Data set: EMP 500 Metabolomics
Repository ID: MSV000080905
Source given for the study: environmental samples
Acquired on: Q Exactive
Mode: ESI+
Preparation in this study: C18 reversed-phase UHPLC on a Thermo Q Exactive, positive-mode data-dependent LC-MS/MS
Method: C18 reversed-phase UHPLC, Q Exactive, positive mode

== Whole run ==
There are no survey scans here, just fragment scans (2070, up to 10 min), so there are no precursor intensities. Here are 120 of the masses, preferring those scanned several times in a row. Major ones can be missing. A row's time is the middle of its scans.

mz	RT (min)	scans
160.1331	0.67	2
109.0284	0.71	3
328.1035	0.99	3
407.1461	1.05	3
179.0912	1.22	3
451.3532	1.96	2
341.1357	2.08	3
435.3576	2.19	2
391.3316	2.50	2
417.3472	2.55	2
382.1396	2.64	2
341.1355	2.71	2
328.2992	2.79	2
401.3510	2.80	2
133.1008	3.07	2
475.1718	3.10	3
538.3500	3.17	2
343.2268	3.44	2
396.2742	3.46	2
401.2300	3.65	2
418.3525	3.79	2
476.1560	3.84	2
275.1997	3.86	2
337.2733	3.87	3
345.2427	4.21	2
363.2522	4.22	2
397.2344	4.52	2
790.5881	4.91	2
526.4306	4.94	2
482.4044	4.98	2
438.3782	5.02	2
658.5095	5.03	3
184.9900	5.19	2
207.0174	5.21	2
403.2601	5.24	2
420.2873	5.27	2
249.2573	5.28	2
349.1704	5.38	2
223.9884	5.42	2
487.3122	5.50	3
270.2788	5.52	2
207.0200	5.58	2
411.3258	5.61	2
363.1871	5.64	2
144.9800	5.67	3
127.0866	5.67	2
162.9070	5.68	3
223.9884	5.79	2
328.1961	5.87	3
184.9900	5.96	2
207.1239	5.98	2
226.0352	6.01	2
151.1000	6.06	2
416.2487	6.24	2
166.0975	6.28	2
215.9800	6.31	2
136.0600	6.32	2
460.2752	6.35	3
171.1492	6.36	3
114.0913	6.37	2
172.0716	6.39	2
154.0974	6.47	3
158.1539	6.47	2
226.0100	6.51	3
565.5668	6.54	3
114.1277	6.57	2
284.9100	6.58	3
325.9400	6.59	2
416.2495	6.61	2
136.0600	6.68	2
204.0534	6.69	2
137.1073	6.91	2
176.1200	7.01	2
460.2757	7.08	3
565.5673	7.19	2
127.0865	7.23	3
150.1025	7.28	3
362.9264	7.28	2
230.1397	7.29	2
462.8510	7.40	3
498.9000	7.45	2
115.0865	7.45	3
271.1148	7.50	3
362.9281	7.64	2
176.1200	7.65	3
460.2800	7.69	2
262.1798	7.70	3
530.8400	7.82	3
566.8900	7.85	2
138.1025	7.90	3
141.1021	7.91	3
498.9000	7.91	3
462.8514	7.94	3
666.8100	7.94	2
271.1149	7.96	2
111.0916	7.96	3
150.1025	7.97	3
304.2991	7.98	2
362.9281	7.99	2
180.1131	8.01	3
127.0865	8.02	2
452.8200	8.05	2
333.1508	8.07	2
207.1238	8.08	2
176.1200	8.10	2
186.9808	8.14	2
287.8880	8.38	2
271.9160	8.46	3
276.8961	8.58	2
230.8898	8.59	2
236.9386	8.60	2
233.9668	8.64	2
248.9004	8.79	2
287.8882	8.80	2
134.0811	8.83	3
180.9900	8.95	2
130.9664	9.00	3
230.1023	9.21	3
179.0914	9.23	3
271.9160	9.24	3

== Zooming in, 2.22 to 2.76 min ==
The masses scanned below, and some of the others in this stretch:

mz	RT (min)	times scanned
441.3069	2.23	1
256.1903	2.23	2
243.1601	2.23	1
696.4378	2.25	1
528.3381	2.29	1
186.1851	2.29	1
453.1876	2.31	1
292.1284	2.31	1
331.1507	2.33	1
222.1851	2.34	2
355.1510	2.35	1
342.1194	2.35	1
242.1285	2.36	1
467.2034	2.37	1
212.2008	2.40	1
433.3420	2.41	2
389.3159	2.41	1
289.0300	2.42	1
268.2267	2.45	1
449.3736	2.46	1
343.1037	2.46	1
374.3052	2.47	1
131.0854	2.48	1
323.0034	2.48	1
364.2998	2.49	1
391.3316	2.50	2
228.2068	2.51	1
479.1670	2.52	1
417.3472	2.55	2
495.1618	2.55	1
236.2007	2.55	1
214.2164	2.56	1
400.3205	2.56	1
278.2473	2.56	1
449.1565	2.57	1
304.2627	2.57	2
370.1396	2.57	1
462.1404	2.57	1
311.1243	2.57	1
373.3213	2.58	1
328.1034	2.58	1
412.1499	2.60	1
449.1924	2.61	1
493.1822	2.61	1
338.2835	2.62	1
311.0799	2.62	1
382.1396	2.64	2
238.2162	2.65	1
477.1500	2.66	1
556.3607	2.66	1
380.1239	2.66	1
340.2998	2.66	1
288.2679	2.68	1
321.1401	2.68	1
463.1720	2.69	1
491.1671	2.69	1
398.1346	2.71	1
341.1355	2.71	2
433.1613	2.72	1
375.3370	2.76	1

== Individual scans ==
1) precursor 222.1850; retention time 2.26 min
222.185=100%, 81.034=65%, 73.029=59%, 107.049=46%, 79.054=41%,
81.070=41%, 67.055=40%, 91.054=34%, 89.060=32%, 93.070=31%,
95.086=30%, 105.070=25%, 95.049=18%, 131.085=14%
Composition C14H24NO+; not identified further.
Fragment ions:
- m/z 67.055 C5H7+
- m/z 79.054 C6H7+
- m/z 81.034 C5H5O+
- m/z 81.070 C6H9+
- m/z 91.054 C7H7+
- m/z 93.070 C7H9+
- m/z 95.049 C6H7O+
- m/z 95.086 C7H11+
- m/z 105.070 C8H9+
- m/z 107.049 C7H7O+
- m/z 222.185 C14H24NO+ precursor

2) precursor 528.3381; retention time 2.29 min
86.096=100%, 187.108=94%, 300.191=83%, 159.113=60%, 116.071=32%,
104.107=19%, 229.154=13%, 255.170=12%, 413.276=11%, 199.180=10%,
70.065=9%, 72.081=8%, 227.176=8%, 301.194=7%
Ion C25H46N5O7+, likely [M+H]+ of C25H45N5O7; structure open.
Fragment ions:
- m/z 70.065 C4H8N+
- m/z 72.081 C4H10N+
- m/z 86.096 C5H12N+
- m/z 104.107 C5H14NO+
- m/z 116.071 C5H10NO2+
- m/z 159.113 C7H15N2O2+
- m/z 187.108 C8H15N2O3+
- m/z 199.180 C11H23N2O+
- m/z 227.176 C12H23N2O2+
- m/z 229.154 C11H21N2O3+
- m/z 255.170 C13H23N2O3+
- m/z 300.191 C14H26N3O4+
- m/z 413.276 C20H37N4O5+

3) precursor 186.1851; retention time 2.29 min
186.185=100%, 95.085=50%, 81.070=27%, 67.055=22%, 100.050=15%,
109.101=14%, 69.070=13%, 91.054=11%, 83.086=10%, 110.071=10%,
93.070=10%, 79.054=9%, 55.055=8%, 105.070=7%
Composition C11H24NO+; not identified further.
Fragment ions:
- m/z 55.055 C4H7+
- m/z 67.055 C5H7+
- m/z 69.070 C5H9+
- m/z 79.054 C6H7+
- m/z 81.070 C6H9+
- m/z 83.086 C6H11+
- m/z 93.070 C7H9+
- m/z 95.085 C7H11+
- m/z 109.101 C8H13+
- m/z 186.185 C11H24NO+ precursor

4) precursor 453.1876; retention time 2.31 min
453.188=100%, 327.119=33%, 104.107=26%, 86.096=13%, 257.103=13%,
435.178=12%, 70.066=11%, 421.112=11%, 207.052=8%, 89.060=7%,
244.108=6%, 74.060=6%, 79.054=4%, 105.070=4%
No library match. Candidate ion formulas, none certain: C21H29N2O9+ 0.08. Neutral losses: H2O to 435.178. Small ions: 105.070 C8H9+, 104.107 C5H14NO+, 89.060 C4H9O2+, 86.096 C5H12N+, 79.054 C6H7+, 74.060 C3H8NO+, 70.066 C4H8N+. Possible markers: 104.107 (choline), 89.060 (polyethylene glycol unit), 86.096 (leucine or isoleucine immonium).

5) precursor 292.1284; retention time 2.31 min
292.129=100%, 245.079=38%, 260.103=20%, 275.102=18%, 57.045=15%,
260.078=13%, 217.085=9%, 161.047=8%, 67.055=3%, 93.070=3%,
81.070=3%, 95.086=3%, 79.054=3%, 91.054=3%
Ion C14H18N3O4+, likely [M+H]+ of C14H17N3O4; structure open.
Fragment ions:
- m/z 57.045 C2H5N2+
- m/z 67.055 C5H7+
- m/z 79.054 C6H7+
- m/z 81.070 C6H9+
- m/z 91.054 C7H7+
- m/z 93.070 C7H9+
- m/z 95.086 C7H11+
- m/z 161.047 C9H7NO2+•
- m/z 217.085 C11H11N3O2+•
- m/z 245.079 C12H11N3O3+•
- m/z 260.078 C13H12N2O4+•
- m/z 260.103 C13H14N3O3+ (loss of CH4O)
- m/z 275.102 C14H15N2O4+ (loss of NH3)
- m/z 292.129 C14H18N3O4+ precursor

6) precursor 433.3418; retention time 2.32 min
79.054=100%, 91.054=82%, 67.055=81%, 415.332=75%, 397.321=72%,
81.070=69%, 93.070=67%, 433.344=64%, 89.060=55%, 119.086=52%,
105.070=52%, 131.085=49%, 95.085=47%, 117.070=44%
Composition C26H45N2O3+; not identified further.
Fragment ions:
- m/z 67.055 C5H7+
- m/z 79.054 C6H7+
- m/z 81.070 C6H9+
- m/z 91.054 C7H7+
- m/z 93.070 C7H9+
- m/z 95.085 C7H11+
- m/z 105.070 C8H9+
- m/z 117.070 C9H9+
- m/z 119.086 C9H11+
- m/z 131.085 C10H11+
- m/z 397.321 C26H41N2O+ (loss of 2 H2O)
- m/z 415.332 C26H43N2O2+ (loss of H2O)
- m/z 433.344 C26H45N2O3+ precursor

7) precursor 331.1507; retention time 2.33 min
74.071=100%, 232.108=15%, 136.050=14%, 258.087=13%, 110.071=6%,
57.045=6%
Ion C15H19N6O3+, likely [M+H]+ of C15H18N6O3; structure open. Likely class: Benzodioxoles.
Possible structures for C15H18N6O3 [M+H]+ (probability):
- CNC(N)=NC(=O)Nc1nc(Cc2ccc3c(c2)OCO3)cn1C (0.50)
- CN(C(=N)N)C(=O)Nc1nc(Cc2ccc3c(c2)OCO3)cn1C (in silico) (0.06)
- something else (0.44)
Fragment ions:
- m/z 57.045 C2H5N2+
- m/z 110.071 C5H8N3+
- m/z 136.050 C6H6N3O+
- m/z 232.108 C12H14N3O2+ (loss of C3H5N3O)
- m/z 258.087 C13H12N3O3+ (loss of C2H7N3)

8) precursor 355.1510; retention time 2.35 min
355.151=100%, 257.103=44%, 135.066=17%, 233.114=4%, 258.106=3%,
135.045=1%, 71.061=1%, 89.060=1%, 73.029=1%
Composition C19H24NaO5+; not identified further. This ion alone may not settle the call.

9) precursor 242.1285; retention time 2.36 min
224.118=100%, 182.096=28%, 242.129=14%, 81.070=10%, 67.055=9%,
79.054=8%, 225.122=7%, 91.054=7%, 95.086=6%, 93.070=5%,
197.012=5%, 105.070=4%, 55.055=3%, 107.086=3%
Ion C14H16N3O+, likely [M+H]+ of C14H15N3O; structure open.
Fragment ions:
- m/z 67.055 C5H7+
- m/z 79.054 C6H7+
- m/z 81.070 C6H9+
- m/z 91.054 C7H7+
- m/z 93.070 C7H9+
- m/z 95.086 C7H11+
- m/z 105.070 C8H9+
- m/z 182.096 C13H12N+ (loss of CH4N2O)
- m/z 224.118 C14H14N3+ (loss of H2O)
- m/z 242.129 C14H16N3O+ precursor

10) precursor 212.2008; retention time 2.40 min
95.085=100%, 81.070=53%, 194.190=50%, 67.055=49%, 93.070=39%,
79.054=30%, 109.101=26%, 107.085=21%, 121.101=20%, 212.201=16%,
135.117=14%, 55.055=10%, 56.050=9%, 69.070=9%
Ion C13H26NO+, likely [M+H]+ of C13H25NO; structure open.
Fragment ions:
- m/z 55.055 C4H7+
- m/z 56.050 C3H6N+
- m/z 67.055 C5H7+
- m/z 69.070 C5H9+
- m/z 79.054 C6H7+
- m/z 81.070 C6H9+
- m/z 93.070 C7H9+
- m/z 95.085 C7H11+
- m/z 107.085 C8H11+
- m/z 109.101 C8H13+
- m/z 135.117 C10H15+
- m/z 194.190 C13H24N+ (loss of H2O)
- m/z 212.201 C13H26NO+ precursor

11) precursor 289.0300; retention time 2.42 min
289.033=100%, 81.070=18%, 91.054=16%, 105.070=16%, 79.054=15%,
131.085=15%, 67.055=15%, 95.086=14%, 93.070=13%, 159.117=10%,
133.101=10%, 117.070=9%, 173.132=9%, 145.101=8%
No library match. No formula scored well. Small ions: 105.070 C8H9+, 91.054 C7H7+, 81.070 C6H9+, 79.054 C6H7+, 67.055 C5H7+. Possible markers: 91.054 (benzyl or tropylium).

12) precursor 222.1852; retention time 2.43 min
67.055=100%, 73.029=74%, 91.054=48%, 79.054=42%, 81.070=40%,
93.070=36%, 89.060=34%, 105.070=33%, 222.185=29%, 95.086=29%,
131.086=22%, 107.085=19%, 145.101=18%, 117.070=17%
Composition C14H24NO+; not identified further.
Fragment ions:
- m/z 67.055 C5H7+
- m/z 79.054 C6H7+
- m/z 81.070 C6H9+
- m/z 91.054 C7H7+
- m/z 93.070 C7H9+
- m/z 95.086 C7H11+
- m/z 105.070 C8H9+
- m/z 107.085 C8H11+
- m/z 117.070 C9H9+
- m/z 145.101 C11H13+
- m/z 222.185 C14H24NO+ precursor

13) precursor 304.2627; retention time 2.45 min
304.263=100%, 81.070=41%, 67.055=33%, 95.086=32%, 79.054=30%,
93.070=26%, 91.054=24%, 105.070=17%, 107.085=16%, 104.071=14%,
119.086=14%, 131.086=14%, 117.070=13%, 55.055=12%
Composition C20H34NO+; not identified further.
Fragment ions:
- m/z 55.055 C4H7+
- m/z 67.055 C5H7+
- m/z 79.054 C6H7+
- m/z 81.070 C6H9+
- m/z 91.054 C7H7+
- m/z 93.070 C7H9+
- m/z 95.086 C7H11+
- m/z 105.070 C8H9+
- m/z 107.085 C8H11+
- m/z 117.070 C9H9+
- m/z 119.086 C9H11+
- m/z 131.086 C10H11+
- m/z 304.263 C20H34NO+ precursor

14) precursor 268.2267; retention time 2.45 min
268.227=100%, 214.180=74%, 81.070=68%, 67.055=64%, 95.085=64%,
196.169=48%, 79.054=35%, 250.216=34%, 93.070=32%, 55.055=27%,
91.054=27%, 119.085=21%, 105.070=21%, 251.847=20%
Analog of rosiptor (C=C1CCC2C(CN)C(C3(C)CCC(O)CC3CO)CCC12C); mass difference -54.0470, -C4H6. That gives C16H29NO2 ([M+H]+). Treat the relationship as a lead only.
Fragment ions:
- m/z 55.055 C4H7+
- m/z 67.055 C5H7+
- m/z 79.054 C6H7+
- m/z 81.070 C6H9+
- m/z 91.054 C7H7+
- m/z 93.070 C7H9+
- m/z 95.085 C7H11+
- m/z 105.070 C8H9+
- m/z 119.085 C9H11+
- m/z 250.216 C16H28NO+ (loss of H2O)
- m/z 268.227 C16H30NO2+ precursor

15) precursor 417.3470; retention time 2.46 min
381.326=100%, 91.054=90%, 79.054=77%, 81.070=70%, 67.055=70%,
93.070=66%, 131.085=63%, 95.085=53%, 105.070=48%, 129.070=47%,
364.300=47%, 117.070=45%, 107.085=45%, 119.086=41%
Ion formula probably C26H45N2O2+.
Fragment ions:
- m/z 67.055 C5H7+
- m/z 79.054 C6H7+
- m/z 81.070 C6H9+
- m/z 91.054 C7H7+
- m/z 93.070 C7H9+
- m/z 95.085 C7H11+
- m/z 105.070 C8H9+
- m/z 107.085 C8H11+
- m/z 117.070 C9H9+
- m/z 119.086 C9H11+
- m/z 129.070 C10H9+
- m/z 131.085 C10H11+
- m/z 364.300 C26H38N+ (loss of 2 H2O + NH3)
- m/z 381.326 C26H41N2+ (loss of 2 H2O)

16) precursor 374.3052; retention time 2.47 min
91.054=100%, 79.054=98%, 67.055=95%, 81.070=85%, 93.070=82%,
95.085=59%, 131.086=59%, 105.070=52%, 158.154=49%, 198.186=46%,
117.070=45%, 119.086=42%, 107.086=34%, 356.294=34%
Composition C24H40NO2+; not identified further.
Fragment ions:
- m/z 67.055 C5H7+
- m/z 79.054 C6H7+
- m/z 81.070 C6H9+
- m/z 91.054 C7H7+
- m/z 93.070 C7H9+
- m/z 95.085 C7H11+
- m/z 105.070 C8H9+
- m/z 107.086 C8H11+
- m/z 117.070 C9H9+
- m/z 119.086 C9H11+
- m/z 131.086 C10H11+
- m/z 158.154 C9H20NO+
- m/z 198.186 C12H24NO+
- m/z 356.294 C24H38NO+ (loss of H2O)

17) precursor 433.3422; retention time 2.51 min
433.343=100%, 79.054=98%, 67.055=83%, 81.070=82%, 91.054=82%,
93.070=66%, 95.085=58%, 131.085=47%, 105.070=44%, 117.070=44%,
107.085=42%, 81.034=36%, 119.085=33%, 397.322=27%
Composition C26H45N2O3+; not identified further.
Fragment ions:
- m/z 67.055 C5H7+
- m/z 79.054 C6H7+
- m/z 81.034 C5H5O+
- m/z 81.070 C6H9+
- m/z 91.054 C7H7+
- m/z 93.070 C7H9+
- m/z 95.085 C7H11+
- m/z 105.070 C8H9+
- m/z 107.085 C8H11+
- m/z 117.070 C9H9+
- m/z 119.085 C9H11+
- m/z 131.085 C10H11+
- m/z 397.322 C26H41N2O+ (loss of 2 H2O)
- m/z 433.343 C26H45N2O3+ precursor

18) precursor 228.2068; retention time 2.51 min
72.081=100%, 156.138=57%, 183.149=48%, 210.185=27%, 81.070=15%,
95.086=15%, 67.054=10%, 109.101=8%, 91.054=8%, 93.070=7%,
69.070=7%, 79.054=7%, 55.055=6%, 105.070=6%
Composition C12H26N3O+; not identified further.
Fragment ions:
- m/z 55.055 C4H7+
- m/z 67.054 C5H7+
- m/z 69.070 C5H9+
- m/z 72.081 C4H10N+
- m/z 79.054 C6H7+
- m/z 81.070 C6H9+
- m/z 91.054 C7H7+
- m/z 93.070 C7H9+
- m/z 95.086 C7H11+
- m/z 105.070 C8H9+
- m/z 109.101 C8H13+
- m/z 156.138 C9H18NO+ (loss of C3H8N2)
- m/z 183.149 C10H19N2O+ (loss of C2H7N)

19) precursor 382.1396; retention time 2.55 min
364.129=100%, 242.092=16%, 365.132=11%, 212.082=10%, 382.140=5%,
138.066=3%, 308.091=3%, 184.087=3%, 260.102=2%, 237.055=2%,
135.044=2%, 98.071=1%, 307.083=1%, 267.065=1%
Ion C20H20N3O5+, likely [M+H]+ of C20H19N3O5; structure open. Likely class: Benzodioxoles.
Fragment ions:
- m/z 212.082 C12H10N3O+
- m/z 242.092 C13H12N3O2+
- m/z 364.129 C20H18N3O4+ (loss of H2O)
- m/z 382.140 C20H20N3O5+ precursor

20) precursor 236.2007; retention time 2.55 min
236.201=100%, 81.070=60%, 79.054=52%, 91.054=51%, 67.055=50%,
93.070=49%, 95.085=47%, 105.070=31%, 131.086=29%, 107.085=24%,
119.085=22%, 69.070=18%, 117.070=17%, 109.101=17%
Composition C15H26NO+; not identified further.
Fragment ions:
- m/z 67.055 C5H7+
- m/z 69.070 C5H9+
- m/z 79.054 C6H7+
- m/z 81.070 C6H9+
- m/z 91.054 C7H7+
- m/z 93.070 C7H9+
- m/z 95.085 C7H11+
- m/z 105.070 C8H9+
- m/z 107.085 C8H11+
- m/z 109.101 C8H13+
- m/z 117.070 C9H9+
- m/z 119.085 C9H11+
- m/z 236.201 C15H26NO+ precursor

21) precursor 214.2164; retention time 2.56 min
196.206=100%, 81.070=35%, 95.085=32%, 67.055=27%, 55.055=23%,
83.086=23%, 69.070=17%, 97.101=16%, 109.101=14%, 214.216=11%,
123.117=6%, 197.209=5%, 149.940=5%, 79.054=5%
Ion C13H28NO+, likely [M+H]+ of C13H27NO; structure open.
Fragment ions:
- m/z 55.055 C4H7+
- m/z 67.055 C5H7+
- m/z 69.070 C5H9+
- m/z 79.054 C6H7+
- m/z 81.070 C6H9+
- m/z 83.086 C6H11+
- m/z 95.085 C7H11+
- m/z 97.101 C7H13+
- m/z 109.101 C8H13+
- m/z 196.206 C13H26N+ (loss of H2O)
- m/z 214.216 C13H28NO+ precursor

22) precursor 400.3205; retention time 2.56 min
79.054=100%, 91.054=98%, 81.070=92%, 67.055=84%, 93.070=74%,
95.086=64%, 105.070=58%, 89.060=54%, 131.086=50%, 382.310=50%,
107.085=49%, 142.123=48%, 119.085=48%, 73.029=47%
Composition C26H42NO2+; not identified further.
Fragment ions:
- m/z 67.055 C5H7+
- m/z 73.029 C3H5O2+
- m/z 79.054 C6H7+
- m/z 81.070 C6H9+
- m/z 91.054 C7H7+
- m/z 93.070 C7H9+
- m/z 95.086 C7H11+
- m/z 105.070 C8H9+
- m/z 107.085 C8H11+
- m/z 119.085 C9H11+
- m/z 131.086 C10H11+
- m/z 142.123 C8H16NO+
- m/z 382.310 C26H40NO+ (loss of H2O)

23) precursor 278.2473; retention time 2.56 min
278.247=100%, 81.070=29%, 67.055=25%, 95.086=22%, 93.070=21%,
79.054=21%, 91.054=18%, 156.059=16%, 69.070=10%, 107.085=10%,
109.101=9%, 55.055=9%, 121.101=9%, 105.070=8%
Composition C18H32NO+; not identified further.
Fragment ions:
- m/z 55.055 C4H7+
- m/z 67.055 C5H7+
- m/z 69.070 C5H9+
- m/z 79.054 C6H7+
- m/z 81.070 C6H9+
- m/z 91.054 C7H7+
- m/z 93.070 C7H9+
- m/z 95.086 C7H11+
- m/z 105.070 C8H9+
- m/z 107.085 C8H11+
- m/z 109.101 C8H13+
- m/z 121.101 C9H13+
- m/z 278.247 C18H32NO+ precursor

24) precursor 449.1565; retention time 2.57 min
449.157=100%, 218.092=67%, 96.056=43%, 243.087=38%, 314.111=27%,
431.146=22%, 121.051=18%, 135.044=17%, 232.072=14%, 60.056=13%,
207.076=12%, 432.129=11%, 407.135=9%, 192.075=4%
Ion C22H21N6O5+, likely [M+H]+ of C22H20N6O5; structure open.
Fragment ions:
- m/z 96.056 C4H6N3+
- m/z 121.051 C5H5N4+
- m/z 135.044 C8H7O2+
- m/z 207.076 C10H11N2O3+
- m/z 218.092 C11H12N3O2+
- m/z 232.072 C11H10N3O3+
- m/z 243.087 C12H11N4O2+
- m/z 314.111 C14H14N6O3+•
- m/z 407.135 C21H19N4O5+ (loss of CH2N2)
- m/z 431.146 C22H19N6O4+ (loss of H2O)
- m/z 432.129 C22H18N5O5+ (loss of NH3)
- m/z 449.157 C22H21N6O5+ precursor

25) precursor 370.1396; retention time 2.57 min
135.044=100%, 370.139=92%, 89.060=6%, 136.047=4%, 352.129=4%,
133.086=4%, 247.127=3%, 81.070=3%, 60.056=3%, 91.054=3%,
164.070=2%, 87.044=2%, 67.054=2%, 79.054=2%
Ion formula probably C19H20N3O5+.
Fragment ions:
- m/z 135.044 C8H7O2+
- m/z 370.139 C19H20N3O5+ precursor

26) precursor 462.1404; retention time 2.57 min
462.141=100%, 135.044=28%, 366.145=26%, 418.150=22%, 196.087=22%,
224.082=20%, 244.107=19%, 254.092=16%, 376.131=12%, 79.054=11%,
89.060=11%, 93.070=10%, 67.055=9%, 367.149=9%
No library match. No formula scored well. Neutral losses: CO2 to 418.150. Small ions: 93.070 C7H9+, 89.060 C4H9O2+, 79.054 C6H7+, 67.055 C5H7+. Possible markers: 89.060 (polyethylene glycol unit).

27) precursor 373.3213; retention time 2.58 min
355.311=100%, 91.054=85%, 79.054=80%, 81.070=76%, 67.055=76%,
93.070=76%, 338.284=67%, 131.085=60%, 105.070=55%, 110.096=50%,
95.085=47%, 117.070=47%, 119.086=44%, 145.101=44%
Composition C24H41N2O+; not identified further.
Fragment ions:
- m/z 67.055 C5H7+
- m/z 79.054 C6H7+
- m/z 81.070 C6H9+
- m/z 91.054 C7H7+
- m/z 93.070 C7H9+
- m/z 95.085 C7H11+
- m/z 105.070 C8H9+
- m/z 110.096 C7H12N+
- m/z 117.070 C9H9+
- m/z 119.086 C9H11+
- m/z 131.085 C10H11+
- m/z 145.101 C11H13+
- m/z 338.284 C24H36N+ (loss of H2O + NH3)
- m/z 355.311 C24H39N2+ (loss of H2O)

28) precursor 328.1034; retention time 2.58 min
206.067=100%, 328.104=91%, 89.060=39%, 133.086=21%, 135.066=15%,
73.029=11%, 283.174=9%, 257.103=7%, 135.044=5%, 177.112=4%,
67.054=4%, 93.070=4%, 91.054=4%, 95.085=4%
Ion C15H14N5O4+, likely [M+H]+ of C15H13N5O4; structure open.
Fragment ions:
- m/z 67.054 C5H7+
- m/z 73.029 C3H5O2+
- m/z 91.054 C7H7+
- m/z 93.070 C7H9+
- m/z 135.044 C8H7O2+
- m/z 135.066 C6H7N4+
- m/z 206.067 C8H8N5O2+
- m/z 257.103 C13H13N4O2+ (loss of C2HNO2)
- m/z 328.104 C15H14N5O4+ precursor

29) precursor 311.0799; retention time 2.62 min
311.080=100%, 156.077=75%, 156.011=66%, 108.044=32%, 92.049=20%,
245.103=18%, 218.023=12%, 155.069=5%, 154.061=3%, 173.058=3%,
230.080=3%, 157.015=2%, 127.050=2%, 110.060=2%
Level 2: Sulfadimethoxine | C12H14N4O4S | [M+H]+ | COc1cc(NS(=O)(=O)c2ccc(N)cc2)nc(OC)n1 The spectrum does not separate it from Sulfadoxine (COc1ncnc(NS(=O)(=O)c2ccc(N)cc2)c1OC). Belongs to Benzenoids / Benzene and substituted derivatives.
Fragment ions:
- m/z 92.049 C6H6N+
- m/z 108.044 C6H6NO+
- m/z 110.060 C6H8NO+
- m/z 127.050 C5H7N2O2+
- m/z 154.061 C6H8N3O2+
- m/z 156.011 C6H6NO2S+
- m/z 156.077 C6H10N3O2+
- m/z 218.023 C6H8N3O4S+ (loss of C6H7N)
- m/z 245.103 C12H13N4O2+ (loss of H2O2S)
- m/z 311.080 C12H15N4O4S+ precursor

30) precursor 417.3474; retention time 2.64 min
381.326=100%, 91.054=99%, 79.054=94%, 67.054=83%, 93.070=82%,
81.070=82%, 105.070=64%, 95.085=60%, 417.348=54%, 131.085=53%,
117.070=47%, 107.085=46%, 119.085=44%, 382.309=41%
Ion formula probably C26H45N2O2+.
Fragment ions:
- m/z 67.054 C5H7+
- m/z 79.054 C6H7+
- m/z 81.070 C6H9+
- m/z 91.054 C7H7+
- m/z 93.070 C7H9+
- m/z 95.085 C7H11+
- m/z 105.070 C8H9+
- m/z 107.085 C8H11+
- m/z 117.070 C9H9+
- m/z 119.085 C9H11+
- m/z 131.085 C10H11+
- m/z 381.326 C26H41N2+ (loss of 2 H2O)
- m/z 382.309 C26H40NO+ (loss of H2O + NH3)
- m/z 417.348 C26H45N2O2+ precursor

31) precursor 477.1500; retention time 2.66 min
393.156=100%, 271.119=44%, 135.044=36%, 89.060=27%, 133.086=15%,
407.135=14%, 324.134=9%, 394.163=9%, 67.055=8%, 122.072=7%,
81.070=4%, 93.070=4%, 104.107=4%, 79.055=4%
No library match. No formula scored well. Small ions: 133.086 C6H13O3+, 89.060 C4H9O2+, 67.055 C5H7+. Possible markers: 133.086 (polyethylene glycol unit), 89.060 (polyethylene glycol unit).

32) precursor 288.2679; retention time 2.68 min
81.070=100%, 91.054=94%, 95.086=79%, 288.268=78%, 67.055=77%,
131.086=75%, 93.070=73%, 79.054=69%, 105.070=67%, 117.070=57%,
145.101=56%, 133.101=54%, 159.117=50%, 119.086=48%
Composition C20H34N+; not identified further.
Possible structures for C20H33N [M+H]+ (probability):
- icosa-5,8,11,14,17-pentaen-1-amine, CCC=CCC=CCC=CCC=CCC=CCCCCN (0.25)
- something else (0.75)
Fragment ions:
- m/z 67.055 C5H7+
- m/z 79.054 C6H7+
- m/z 81.070 C6H9+
- m/z 91.054 C7H7+
- m/z 93.070 C7H9+
- m/z 95.086 C7H11+
- m/z 105.070 C8H9+
- m/z 117.070 C9H9+
- m/z 119.086 C9H11+
- m/z 131.086 C10H11+
- m/z 133.101 C10H13+
- m/z 145.101 C11H13+
- m/z 159.117 C12H15+
- m/z 288.268 C20H34N+ precursor

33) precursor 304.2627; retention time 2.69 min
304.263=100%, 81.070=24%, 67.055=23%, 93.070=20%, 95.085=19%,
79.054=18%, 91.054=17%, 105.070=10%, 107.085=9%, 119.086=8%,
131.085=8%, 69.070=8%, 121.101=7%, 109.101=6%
Composition C20H34NO+; not identified further.
Fragment ions:
- m/z 67.055 C5H7+
- m/z 69.070 C5H9+
- m/z 79.054 C6H7+
- m/z 81.070 C6H9+
- m/z 91.054 C7H7+
- m/z 93.070 C7H9+
- m/z 95.085 C7H11+
- m/z 105.070 C8H9+
- m/z 107.085 C8H11+
- m/z 109.101 C8H13+
- m/z 119.086 C9H11+
- m/z 121.101 C9H13+
- m/z 131.085 C10H11+
- m/z 304.263 C20H34NO+ precursor

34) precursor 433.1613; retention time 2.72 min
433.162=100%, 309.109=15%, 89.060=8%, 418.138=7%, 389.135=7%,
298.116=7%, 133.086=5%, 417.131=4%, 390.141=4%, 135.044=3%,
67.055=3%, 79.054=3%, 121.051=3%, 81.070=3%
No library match. No formula scored well. Small ions: 133.086 C6H13O3+, 121.051 C5H5N4+, 89.060 C4H9O2+, 81.070 C6H9+, 79.054 C6H7+, 67.055 C5H7+. Possible markers: 133.086 (polyethylene glycol unit), 89.060 (polyethylene glycol unit).

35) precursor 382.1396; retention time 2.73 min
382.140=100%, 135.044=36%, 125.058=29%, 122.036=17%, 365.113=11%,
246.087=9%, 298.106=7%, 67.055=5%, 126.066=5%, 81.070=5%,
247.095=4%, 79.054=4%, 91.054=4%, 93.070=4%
Ion C20H20N3O5+, likely [M+H]+ of C20H19N3O5; structure open.
Fragment ions:
- m/z 67.055 C5H7+
- m/z 79.054 C6H7+
- m/z 81.070 C6H9+
- m/z 91.054 C7H7+
- m/z 93.070 C7H9+
- m/z 122.036 C7H6O2+•
- m/z 125.058 C5H7N3O+•
- m/z 126.066 C5H8N3O+
- m/z 135.044 C8H7O2+
- m/z 246.087 C12H12N3O3+
- m/z 247.095 C12H13N3O3+•
- m/z 298.106 C17H16NO4+ (loss of C3H4N2O)
- m/z 365.113 C20H17N2O5+ (loss of NH3)
- m/z 382.140 C20H20N3O5+ precursor

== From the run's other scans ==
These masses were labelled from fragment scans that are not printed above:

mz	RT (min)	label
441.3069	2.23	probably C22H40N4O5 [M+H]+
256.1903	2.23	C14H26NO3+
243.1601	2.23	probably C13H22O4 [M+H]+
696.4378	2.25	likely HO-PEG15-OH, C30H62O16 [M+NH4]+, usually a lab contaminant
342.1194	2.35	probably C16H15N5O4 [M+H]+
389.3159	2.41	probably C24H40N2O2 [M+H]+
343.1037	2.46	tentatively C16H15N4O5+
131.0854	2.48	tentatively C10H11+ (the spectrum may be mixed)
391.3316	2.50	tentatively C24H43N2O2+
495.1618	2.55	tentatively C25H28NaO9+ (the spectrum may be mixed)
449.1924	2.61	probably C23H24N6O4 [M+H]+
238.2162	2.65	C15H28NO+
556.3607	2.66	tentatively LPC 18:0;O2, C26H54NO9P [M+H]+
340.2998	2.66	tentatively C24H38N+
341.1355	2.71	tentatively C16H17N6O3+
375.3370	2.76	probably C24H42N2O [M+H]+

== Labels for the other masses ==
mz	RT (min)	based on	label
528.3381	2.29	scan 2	probably C25H45N5O7 [M+H]+
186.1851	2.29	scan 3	C11H24NO+
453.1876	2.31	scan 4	unassigned
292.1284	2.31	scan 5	probably C14H17N3O4 [M+H]+
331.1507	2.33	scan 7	probably C15H18N6O3 [M+H]+
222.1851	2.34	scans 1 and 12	C14H24NO+
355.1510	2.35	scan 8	probably C19H24NaO5+
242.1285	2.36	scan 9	probably C14H15N3O [M+H]+
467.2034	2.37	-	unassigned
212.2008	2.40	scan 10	probably C13H25NO [M+H]+
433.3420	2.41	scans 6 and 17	C26H45N2O3+
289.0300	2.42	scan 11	unassigned
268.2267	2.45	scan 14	probably C16H29NO2 [M+H]+
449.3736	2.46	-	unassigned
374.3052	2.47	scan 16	C24H40NO2+
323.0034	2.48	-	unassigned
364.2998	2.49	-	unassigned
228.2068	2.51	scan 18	C12H26N3O+
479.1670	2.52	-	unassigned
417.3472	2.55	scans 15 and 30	tentatively C26H45N2O2+
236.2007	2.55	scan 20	C15H26NO+
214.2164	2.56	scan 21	probably C13H27NO [M+H]+
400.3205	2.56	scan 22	C26H42NO2+
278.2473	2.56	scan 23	C18H32NO+
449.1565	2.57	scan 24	probably C22H20N6O5 [M+H]+
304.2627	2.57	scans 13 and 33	C20H34NO+
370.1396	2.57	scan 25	tentatively C19H20N3O5+
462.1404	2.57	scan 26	unassigned
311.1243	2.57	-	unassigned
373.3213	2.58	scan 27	C24H41N2O+
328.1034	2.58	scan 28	probably C15H13N5O4 [M+H]+
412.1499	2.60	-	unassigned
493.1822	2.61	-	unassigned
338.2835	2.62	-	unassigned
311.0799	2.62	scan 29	putatively Sulfadimethoxine or an isomer, C12H14N4O4S [M+H]+, often an added standard
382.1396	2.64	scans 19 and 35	probably C20H19N3O5 [M+H]+
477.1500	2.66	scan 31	unassigned
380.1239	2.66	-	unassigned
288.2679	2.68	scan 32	C20H34N+
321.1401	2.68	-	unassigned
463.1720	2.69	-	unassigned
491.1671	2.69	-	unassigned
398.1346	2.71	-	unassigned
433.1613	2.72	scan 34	unassigned